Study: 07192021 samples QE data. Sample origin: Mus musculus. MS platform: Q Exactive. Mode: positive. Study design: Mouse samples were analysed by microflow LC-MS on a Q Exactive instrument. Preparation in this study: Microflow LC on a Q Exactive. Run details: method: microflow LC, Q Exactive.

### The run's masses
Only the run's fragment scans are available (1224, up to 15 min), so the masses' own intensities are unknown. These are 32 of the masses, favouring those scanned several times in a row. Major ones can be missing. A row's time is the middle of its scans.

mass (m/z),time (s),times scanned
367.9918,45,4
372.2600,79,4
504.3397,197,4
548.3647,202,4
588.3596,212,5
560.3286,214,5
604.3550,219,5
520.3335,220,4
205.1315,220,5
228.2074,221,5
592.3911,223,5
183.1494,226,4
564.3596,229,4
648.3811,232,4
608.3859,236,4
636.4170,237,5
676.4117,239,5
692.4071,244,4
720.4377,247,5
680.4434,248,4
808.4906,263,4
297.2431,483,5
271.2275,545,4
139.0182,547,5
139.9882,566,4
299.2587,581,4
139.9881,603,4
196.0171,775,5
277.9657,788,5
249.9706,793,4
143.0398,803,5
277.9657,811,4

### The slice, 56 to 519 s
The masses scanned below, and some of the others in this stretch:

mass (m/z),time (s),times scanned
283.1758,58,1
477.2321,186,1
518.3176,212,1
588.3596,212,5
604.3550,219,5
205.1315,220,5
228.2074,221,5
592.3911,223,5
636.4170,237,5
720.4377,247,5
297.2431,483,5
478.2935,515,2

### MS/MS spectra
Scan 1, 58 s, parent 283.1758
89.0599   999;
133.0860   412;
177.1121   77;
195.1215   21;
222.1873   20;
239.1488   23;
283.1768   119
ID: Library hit: Hexaethylene glycol; C12H26O7; [M+H]+; OCCOCCOCCOCCOCCOCCO. A positional isomer or stereoisomer could give the same spectrum.
Peaks: 89.0599 = C4H9O2+ (piece *CCOCCO); 133.0860 = C6H13O3+ (piece *CCOCCOCCO); 177.1121 = C8H17O4+ (piece *CCOCCOCCOCCO); 239.1488 = C10H23O6+; 283.1768 = C12H27O7+ precursor

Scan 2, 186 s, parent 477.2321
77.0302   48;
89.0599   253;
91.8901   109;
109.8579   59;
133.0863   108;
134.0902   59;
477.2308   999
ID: C20H38NaO11+; most likely C20H38O11 as [M+Na]+. No structure assigned. This ion alone may not settle the call. Confidence 0.90.
Peaks: 89.0599 = C4H9O2+; 133.0863 = C6H13O3+; 477.2308 = C20H38NaO11+ precursor

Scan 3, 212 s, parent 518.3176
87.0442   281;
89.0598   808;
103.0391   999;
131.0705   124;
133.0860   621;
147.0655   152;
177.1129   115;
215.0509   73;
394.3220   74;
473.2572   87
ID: C22H48NO12+; most likely C22H44O12 as [M+NH4]+. No structure assigned. Confidence 0.91.
Structure candidates for C22H44O12 [M+NH4]+, most likely first: CCOC(=O)COCCOCCOCCOCCOCCOCCOCCOCCOCCO (in silico) 20%; COC(=O)CCOCCOCCOCCOCCOCCOCCOCCOCCOCCO 3%; something else 77%
Peaks: 87.0442 = C4H7O2+; 89.0598 = C4H9O2+; 103.0391 = C4H7O3+; 131.0705 = C6H11O3+; 133.0860 = C6H13O3+; 147.0655 = C6H11O4+; 177.1129 = C8H17O4+

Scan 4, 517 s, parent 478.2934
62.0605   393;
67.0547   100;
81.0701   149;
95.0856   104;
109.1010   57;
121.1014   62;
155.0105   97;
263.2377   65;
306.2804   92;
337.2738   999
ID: Level 3: LPE 18:2 | C23H44NO7P | [M+H]+. Double-bond position and branching are not determined.
Peaks: 62.0605 = C2H8NO+; 67.0547 = C5H7+; 81.0701 = C6H9+; 95.0856 = C7H11+; 109.1010 = C8H13+; 121.1014 = C9H13+; 155.0105 = C3H8O5P+; 263.2377 = C18H31O+; 306.2804 = C20H36NO+; 337.2738 = C21H37O3+

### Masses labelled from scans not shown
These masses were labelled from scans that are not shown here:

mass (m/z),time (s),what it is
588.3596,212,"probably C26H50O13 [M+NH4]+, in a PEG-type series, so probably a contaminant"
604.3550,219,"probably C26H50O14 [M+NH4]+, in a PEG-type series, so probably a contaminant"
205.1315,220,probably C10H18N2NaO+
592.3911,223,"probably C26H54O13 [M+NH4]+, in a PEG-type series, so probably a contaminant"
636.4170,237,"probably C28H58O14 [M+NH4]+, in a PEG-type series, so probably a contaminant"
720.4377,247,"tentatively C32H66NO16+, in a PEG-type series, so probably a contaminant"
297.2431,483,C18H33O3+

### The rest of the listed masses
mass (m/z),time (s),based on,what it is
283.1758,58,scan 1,"putatively Hexaethylene glycol, C12H26O7 [M+H]+, usually a lab contaminant"
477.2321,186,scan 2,probably C20H38O11 [M+Na]+
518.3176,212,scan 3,probably C22H44O12 [M+NH4]+
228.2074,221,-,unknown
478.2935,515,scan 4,"LPE 18:2, C23H44NO7P [M+H]+"